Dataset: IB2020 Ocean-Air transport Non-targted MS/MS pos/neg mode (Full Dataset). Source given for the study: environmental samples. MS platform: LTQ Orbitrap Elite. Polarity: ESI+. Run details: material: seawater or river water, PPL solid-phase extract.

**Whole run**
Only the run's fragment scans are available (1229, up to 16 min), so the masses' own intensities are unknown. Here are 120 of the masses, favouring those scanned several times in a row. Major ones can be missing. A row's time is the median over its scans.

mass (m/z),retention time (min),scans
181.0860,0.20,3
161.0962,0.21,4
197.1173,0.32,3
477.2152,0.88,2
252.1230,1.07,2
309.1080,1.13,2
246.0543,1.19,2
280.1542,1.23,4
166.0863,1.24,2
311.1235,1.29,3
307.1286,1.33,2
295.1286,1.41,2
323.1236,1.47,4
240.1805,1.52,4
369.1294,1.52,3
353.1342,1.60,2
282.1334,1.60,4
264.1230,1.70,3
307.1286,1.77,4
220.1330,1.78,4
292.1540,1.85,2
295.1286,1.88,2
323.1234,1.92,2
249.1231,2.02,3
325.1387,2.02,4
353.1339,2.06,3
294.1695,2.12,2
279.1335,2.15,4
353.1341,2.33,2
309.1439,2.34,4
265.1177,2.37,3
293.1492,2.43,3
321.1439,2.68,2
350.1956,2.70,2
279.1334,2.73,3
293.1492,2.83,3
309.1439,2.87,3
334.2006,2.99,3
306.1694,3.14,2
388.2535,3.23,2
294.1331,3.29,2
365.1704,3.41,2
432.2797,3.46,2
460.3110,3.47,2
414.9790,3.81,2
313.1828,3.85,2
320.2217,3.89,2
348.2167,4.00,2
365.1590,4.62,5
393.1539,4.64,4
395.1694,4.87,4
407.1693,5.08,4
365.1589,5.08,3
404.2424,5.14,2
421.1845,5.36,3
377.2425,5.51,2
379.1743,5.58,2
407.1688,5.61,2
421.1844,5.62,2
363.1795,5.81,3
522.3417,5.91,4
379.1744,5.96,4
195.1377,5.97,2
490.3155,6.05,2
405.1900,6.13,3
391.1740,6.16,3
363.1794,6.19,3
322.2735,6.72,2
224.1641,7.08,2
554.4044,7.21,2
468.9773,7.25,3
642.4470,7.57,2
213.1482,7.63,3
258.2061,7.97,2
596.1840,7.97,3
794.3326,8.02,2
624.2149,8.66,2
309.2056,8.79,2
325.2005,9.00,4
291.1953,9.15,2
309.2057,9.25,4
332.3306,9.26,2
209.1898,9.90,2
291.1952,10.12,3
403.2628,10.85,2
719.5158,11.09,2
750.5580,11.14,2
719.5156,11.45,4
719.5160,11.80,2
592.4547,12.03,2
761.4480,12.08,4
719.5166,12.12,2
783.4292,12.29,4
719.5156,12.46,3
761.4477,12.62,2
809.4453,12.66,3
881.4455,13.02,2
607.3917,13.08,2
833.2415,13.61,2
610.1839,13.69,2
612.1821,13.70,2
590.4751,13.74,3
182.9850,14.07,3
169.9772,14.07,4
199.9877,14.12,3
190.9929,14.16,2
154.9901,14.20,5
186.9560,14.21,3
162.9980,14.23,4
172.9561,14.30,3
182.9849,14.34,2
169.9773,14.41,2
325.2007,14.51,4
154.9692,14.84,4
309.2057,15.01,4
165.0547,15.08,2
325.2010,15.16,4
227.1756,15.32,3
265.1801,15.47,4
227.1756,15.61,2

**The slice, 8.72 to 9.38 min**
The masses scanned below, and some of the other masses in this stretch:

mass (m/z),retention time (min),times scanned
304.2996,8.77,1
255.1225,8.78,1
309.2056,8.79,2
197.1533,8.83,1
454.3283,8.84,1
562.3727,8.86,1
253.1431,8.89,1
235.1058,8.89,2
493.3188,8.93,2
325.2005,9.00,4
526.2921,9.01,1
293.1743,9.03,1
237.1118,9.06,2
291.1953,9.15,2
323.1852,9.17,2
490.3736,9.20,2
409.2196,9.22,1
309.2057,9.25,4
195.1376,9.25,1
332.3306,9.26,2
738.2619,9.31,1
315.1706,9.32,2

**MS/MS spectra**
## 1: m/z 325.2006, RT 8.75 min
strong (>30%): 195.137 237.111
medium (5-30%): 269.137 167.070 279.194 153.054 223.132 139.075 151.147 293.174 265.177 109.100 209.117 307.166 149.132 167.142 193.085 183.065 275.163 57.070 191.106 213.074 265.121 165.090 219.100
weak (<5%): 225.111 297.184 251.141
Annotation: The ion is C18H29O5+.
Peak formulas, by exact mass:
57.070 C4H9+
109.100 C8H13+
139.075 C8H11O2+
149.132 C11H17+
151.147 C11H19+
153.054 C8H9O3+
165.090 C10H13O2+
167.070 C9H11O3+
167.142 C11H19O+
183.065 C9H11O4+
191.106 C12H15O2+
193.085 C11H13O3+
195.137 C12H19O2+
209.117 C12H17O3+
213.074 C10H13O5+
223.132 C13H19O3+
225.111 C12H17O4+
237.111 C13H17O4+
265.177 C16H25O3+
269.137 C14H21O5+
275.163 C17H23O3+
279.194 C17H27O3+
293.174 C17H25O4+

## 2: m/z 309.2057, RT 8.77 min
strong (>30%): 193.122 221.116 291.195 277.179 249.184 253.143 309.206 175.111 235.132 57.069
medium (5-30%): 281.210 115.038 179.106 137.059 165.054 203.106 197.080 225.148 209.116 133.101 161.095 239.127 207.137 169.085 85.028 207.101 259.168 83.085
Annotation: The ion is C18H29O4+.
Peak formulas, by exact mass:
57.069 C4H9+
83.085 C6H11+
85.028 C4H5O2+
115.038 C5H7O3+
133.101 C10H13+
137.059 C8H9O2+
161.095 C11H13O+
165.054 C9H9O3+
169.085 C9H13O3+
175.111 C12H15O+
179.106 C11H15O2+
193.122 C12H17O2+
197.080 C10H13O4+
207.101 C12H15O3+
207.137 C13H19O2+
209.116 C12H17O3+
221.116 C13H17O3+
225.148 C13H21O3+
235.132 C14H19O3+
239.127 C13H19O4+
249.184 C16H25O2+
253.143 C14H21O4+
259.168 C17H23O2+
277.179 C17H25O3+
281.210 C17H29O3+
291.195 C18H27O3+
309.206 precursor

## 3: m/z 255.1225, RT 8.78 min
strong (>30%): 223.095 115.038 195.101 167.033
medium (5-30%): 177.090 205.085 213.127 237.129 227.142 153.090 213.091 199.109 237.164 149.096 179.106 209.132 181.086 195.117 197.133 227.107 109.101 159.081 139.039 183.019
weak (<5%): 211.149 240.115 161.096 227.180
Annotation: Ion C13H19O5+, likely [M+H]+ of C13H18O5; structure open.
Peak formulas, by exact mass:
109.101 C8H13+
115.038 C5H7O3+
139.039 C7H7O3+
149.096 C10H13O+
153.090 C9H13O2+
159.081 C11H11O+
167.033 C8H7O4+
177.090 C11H13O2+
179.106 C11H15O2+
181.086 C10H13O3+
195.101 C11H15O3+
205.085 C12H13O3+
223.095 C12H15O4+

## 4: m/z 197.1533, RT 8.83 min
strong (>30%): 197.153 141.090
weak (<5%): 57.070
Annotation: Ion C12H21O2+, likely [M+H]+ of C12H20O2; structure open.
Ranked candidates for C12H20O2 [M+H]+:
2-tert-butyl-5,5-dimethylcyclohexane-1,3-dione, CC1(C)CC(=O)C(C(C)(C)C)C(=O)C1: 12%
other: 88%
Peak formulas, by exact mass:
57.070 C4H9+
141.090 C8H13O2+
197.153 precursor

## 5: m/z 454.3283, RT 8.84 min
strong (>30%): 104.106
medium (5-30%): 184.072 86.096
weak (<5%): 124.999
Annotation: Probably LPC O-14:0, C22H48NO6P, as [M+H]+.
Peak formulas, by exact mass:
86.096 C5H12N+
104.106 C5H14NO+
124.999 C2H6O4P+
184.072 C5H15NO4P+

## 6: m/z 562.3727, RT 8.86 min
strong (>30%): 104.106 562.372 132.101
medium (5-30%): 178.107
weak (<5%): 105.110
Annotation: Tentatively LDGCC 22:6, CCC=CCC=CCC=CCC=CCC=CCC=CCCC(=O)OCC(O)COC(OCC[N+](C)(C)C)C(=O)[O-] or a related isomer (C32H51NO7, [M+H]+).
Peak formulas, by exact mass:
104.106 C5H14NO+
132.101 C6H14NO2+
178.107 C7H16NO4+
562.372 precursor

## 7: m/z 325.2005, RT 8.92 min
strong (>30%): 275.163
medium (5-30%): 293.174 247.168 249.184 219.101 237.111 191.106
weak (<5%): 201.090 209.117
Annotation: Ion C18H29O5+, likely [M+H]+ of C18H28O5; structure open.
Peak formulas, by exact mass:
191.106 C12H15O2+
209.117 C12H17O3+
237.111 C13H17O4+
247.168 C16H23O2+
249.184 C16H25O2+
275.163 C17H23O3+
293.174 C17H25O4+

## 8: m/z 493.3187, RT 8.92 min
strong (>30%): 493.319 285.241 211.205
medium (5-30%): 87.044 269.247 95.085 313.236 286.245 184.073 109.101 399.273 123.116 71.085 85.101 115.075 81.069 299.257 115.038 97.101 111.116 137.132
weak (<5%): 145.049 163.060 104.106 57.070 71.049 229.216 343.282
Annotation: Ranked ion formulas (unconfirmed): C25H49O7S+, score 0.80. Top candidate: [M+H]+ of C25H48O7S. Assuming C25H49O7S+: assigned product ions: 399.273 C22H39O6+, 343.282 C20H39O4+, 313.236 C18H33O4+, 299.257 C18H35O3+, 285.241 C17H33O3+, 269.247 C17H33O2+, 229.216 C14H29O2+, 211.205 C14H27O+, 163.060 C6H11O5+, 145.049 C6H9O4+, 137.132 C10H17+, 123.116 C9H15+, 115.075 C6H11O2+, 115.038 C5H7O3+, 111.116 C8H15+, 109.101 C8H13+, 97.101 C7H13+, 95.085 C7H11+, 87.044 C4H7O2+, 85.101 C6H13+, 81.069 C6H9+, 71.085 C5H11+, 71.049 C4H7O+, 57.070 C4H9+. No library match.

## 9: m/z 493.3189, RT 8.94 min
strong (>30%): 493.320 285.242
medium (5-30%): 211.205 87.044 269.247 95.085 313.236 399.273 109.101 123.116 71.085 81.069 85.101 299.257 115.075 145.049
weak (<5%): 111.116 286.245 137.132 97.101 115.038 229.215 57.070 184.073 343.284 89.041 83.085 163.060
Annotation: Ranked ion formulas (unconfirmed): C25H49O7S+, score 0.80. Top candidate: [M+H]+ of C25H48O7S. Assuming C25H49O7S+: assigned product ions: 399.273 C22H39O6+, 343.284 C20H39O4+, 313.236 C18H33O4+, 299.257 C18H35O3+, 285.242 C17H33O3+, 269.247 C17H33O2+, 229.215 C14H29O2+, 211.205 C14H27O+, 163.060 C6H11O5+, 145.049 C6H9O4+, 137.132 C10H17+, 123.116 C9H15+, 115.075 C6H11O2+, 115.038 C5H7O3+, 111.116 C8H15+, 109.101 C8H13+, 97.101 C7H13+, 95.085 C7H11+, 89.041 C4H9S+, 87.044 C4H7O2+, 85.101 C6H13+, 83.085 C6H11+, 81.069 C6H9+, 71.085 C5H11+, 57.070 C4H9+. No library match.

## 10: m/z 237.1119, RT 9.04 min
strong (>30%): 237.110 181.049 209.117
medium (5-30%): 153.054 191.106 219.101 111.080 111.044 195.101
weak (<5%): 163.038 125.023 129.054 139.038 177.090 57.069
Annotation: The ion is C13H17O4+.
Peak formulas, by exact mass:
57.069 C4H9+
111.044 C6H7O2+
111.080 C7H11O+
125.023 C6H5O3+
129.054 C6H9O3+
139.038 C7H7O3+
153.054 C8H9O3+
163.038 C9H7O3+
177.090 C11H13O2+
181.049 C9H9O4+
191.106 C12H15O2+
195.101 C11H15O3+
209.117 C12H17O3+
219.101 C13H15O3+
237.110 precursor

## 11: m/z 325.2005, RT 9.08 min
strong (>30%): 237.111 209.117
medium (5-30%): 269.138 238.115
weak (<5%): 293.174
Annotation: Ion C18H29O5+, likely [M+H]+ of C18H28O5; structure open.
Peak formulas, by exact mass:
209.117 C12H17O3+
237.111 C13H17O4+
269.138 C14H21O5+
293.174 C17H25O4+

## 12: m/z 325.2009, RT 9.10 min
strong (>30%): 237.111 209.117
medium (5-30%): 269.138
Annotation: Tentative composition C18H29O5+.
Peak formulas, by exact mass:
209.117 C12H17O3+
237.111 C13H17O4+
269.138 C14H21O5+

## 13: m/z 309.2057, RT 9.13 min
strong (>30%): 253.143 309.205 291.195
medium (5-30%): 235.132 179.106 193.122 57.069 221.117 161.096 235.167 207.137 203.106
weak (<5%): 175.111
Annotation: The ion is C18H29O4+.
Peak formulas, by exact mass:
57.069 C4H9+
161.096 C11H13O+
175.111 C12H15O+
179.106 C11H15O2+
193.122 C12H17O2+
207.137 C13H19O2+
221.117 C13H17O3+
235.132 C14H19O3+
253.143 C14H21O4+
291.195 C18H27O3+
309.205 precursor

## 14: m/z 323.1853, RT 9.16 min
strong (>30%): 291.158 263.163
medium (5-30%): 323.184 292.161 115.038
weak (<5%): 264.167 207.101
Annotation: Ion C18H27O5+, likely [M+H]+ of C18H26O5; structure open.
Peak formulas, by exact mass:
115.038 C5H7O3+
207.101 C12H15O3+
263.163 C16H23O3+
291.158 C17H23O4+
323.184 precursor

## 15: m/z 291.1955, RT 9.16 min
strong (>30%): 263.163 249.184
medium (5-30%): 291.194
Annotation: The ion is C18H27O3+.
Peak formulas, by exact mass:
249.184 C16H25O2+
263.163 C16H23O3+
291.194 precursor

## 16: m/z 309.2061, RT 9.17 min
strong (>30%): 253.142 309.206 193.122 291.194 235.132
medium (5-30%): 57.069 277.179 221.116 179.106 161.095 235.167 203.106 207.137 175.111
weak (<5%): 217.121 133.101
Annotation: The ion is C18H29O4+.
Peak formulas, by exact mass:
57.069 C4H9+
133.101 C10H13+
161.095 C11H13O+
175.111 C12H15O+
179.106 C11H15O2+
193.122 C12H17O2+
207.137 C13H19O2+
221.116 C13H17O3+
235.132 C14H19O3+
253.142 C14H21O4+
277.179 C17H25O3+
291.194 C18H27O3+
309.206 precursor

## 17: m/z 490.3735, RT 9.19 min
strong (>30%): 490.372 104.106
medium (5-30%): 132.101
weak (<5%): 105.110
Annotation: [M+H]+ of C26H51NO7; probably LDGCC 16:0, CCCCCCCCCCCCCCCC(=O)OCC(O)COC(OCC[N+](C)(C)C)C(=O)[O-] or a near isomer.
Peak formulas, by exact mass:
104.106 C5H14NO+
132.101 C6H14NO2+
490.372 precursor

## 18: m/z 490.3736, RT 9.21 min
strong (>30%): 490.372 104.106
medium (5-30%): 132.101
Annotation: [M+H]+ of C26H51NO7; probably LDGCC 16:0, CCCCCCCCCCCCCCCC(=O)OCC(O)COC(OCC[N+](C)(C)C)C(=O)[O-] or a near isomer.
Peak formulas, by exact mass:
104.106 C5H14NO+
132.101 C6H14NO2+
490.372 precursor

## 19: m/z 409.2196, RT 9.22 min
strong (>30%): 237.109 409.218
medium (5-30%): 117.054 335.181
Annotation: Tentative composition C20H34NaO7+.
Peak formulas, by exact mass:
117.054 C5H9O3+
237.109 C11H18NaO4+
335.181 C17H28NaO5+
409.218 precursor

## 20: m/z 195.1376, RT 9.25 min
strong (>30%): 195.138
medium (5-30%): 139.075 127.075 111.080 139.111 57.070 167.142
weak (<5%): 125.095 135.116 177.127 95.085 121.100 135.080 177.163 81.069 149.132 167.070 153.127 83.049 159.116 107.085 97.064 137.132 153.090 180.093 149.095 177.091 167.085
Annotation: The ion is C12H19O2+.
Peak formulas, by exact mass:
57.070 C4H9+
81.069 C6H9+
83.049 C5H7O+
95.085 C7H11+
97.064 C6H9O+
107.085 C8H11+
111.080 C7H11O+
121.100 C9H13+
125.095 C8H13O+
127.075 C7H11O2+
135.080 C9H11O+
135.116 C10H15+
137.132 C10H17+
139.075 C8H11O2+
139.111 C9H15O+
149.095 C10H13O+
149.132 C11H17+
153.090 C9H13O2+
153.127 C10H17O+
159.116 C12H15+
167.142 C11H19O+
177.127 C12H17O+
195.138 precursor

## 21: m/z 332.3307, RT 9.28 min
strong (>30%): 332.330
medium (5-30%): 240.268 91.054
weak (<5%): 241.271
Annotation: [M]+ of C23H42N: Benzyl-dimethyl-tetradecylammonium, CCCCCCCCCCCCCC[N+](C)(C)Cc1ccccc1, or an isomer much like it. Likely class: Benzene and substituted derivatives.
Peak formulas, by exact mass:
91.054 C7H7+
240.268 C16H34N+
332.330 precursor

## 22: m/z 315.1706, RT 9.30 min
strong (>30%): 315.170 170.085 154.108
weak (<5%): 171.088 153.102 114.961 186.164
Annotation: Small ions: 154.108 C6H12N5+, 153.102 C8H13N2O+. Formula: undetermined. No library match.

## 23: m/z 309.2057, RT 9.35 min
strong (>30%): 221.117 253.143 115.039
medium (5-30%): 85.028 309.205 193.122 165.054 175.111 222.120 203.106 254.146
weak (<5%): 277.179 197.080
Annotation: The ion is C18H29O4+.
Peak formulas, by exact mass:
85.028 C4H5O2+
115.039 C5H7O3+
165.054 C9H9O3+
175.111 C12H15O+
193.122 C12H17O2+
197.080 C10H13O4+
221.117 C13H17O3+
253.143 C14H21O4+
277.179 C17H25O3+
309.205 precursor

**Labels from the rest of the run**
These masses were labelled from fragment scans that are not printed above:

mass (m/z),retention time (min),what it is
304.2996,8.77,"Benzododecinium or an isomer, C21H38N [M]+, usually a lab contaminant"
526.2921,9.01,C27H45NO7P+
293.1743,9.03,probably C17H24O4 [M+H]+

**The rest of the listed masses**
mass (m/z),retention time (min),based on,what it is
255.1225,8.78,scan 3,probably C13H18O5 [M+H]+
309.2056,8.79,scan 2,C18H29O4+
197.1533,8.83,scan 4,probably C12H20O2 [M+H]+
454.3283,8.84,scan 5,"likely LPC O-14:0, C22H48NO6P [M+H]+"
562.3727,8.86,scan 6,"tentatively LDGCC 22:6 or an isomer, C32H51NO7 [M+H]+"
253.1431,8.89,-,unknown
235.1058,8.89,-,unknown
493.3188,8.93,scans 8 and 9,unknown
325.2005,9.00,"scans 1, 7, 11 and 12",probably C18H28O5 [M+H]+
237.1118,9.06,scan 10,C13H17O4+
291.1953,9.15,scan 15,C18H27O3+
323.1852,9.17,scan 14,probably C18H26O5 [M+H]+
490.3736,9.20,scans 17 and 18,"likely LDGCC 16:0 or an isomer, C26H51NO7 [M+H]+"
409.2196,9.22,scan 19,tentatively C20H34NaO7+
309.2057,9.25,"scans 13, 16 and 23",C18H29O4+
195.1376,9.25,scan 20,C12H19O2+
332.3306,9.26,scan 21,"Benzyl-dimethyl-tetradecylammonium or an isomer, C23H42N [M]+, usually a lab contaminant"
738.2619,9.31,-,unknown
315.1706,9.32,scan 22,unknown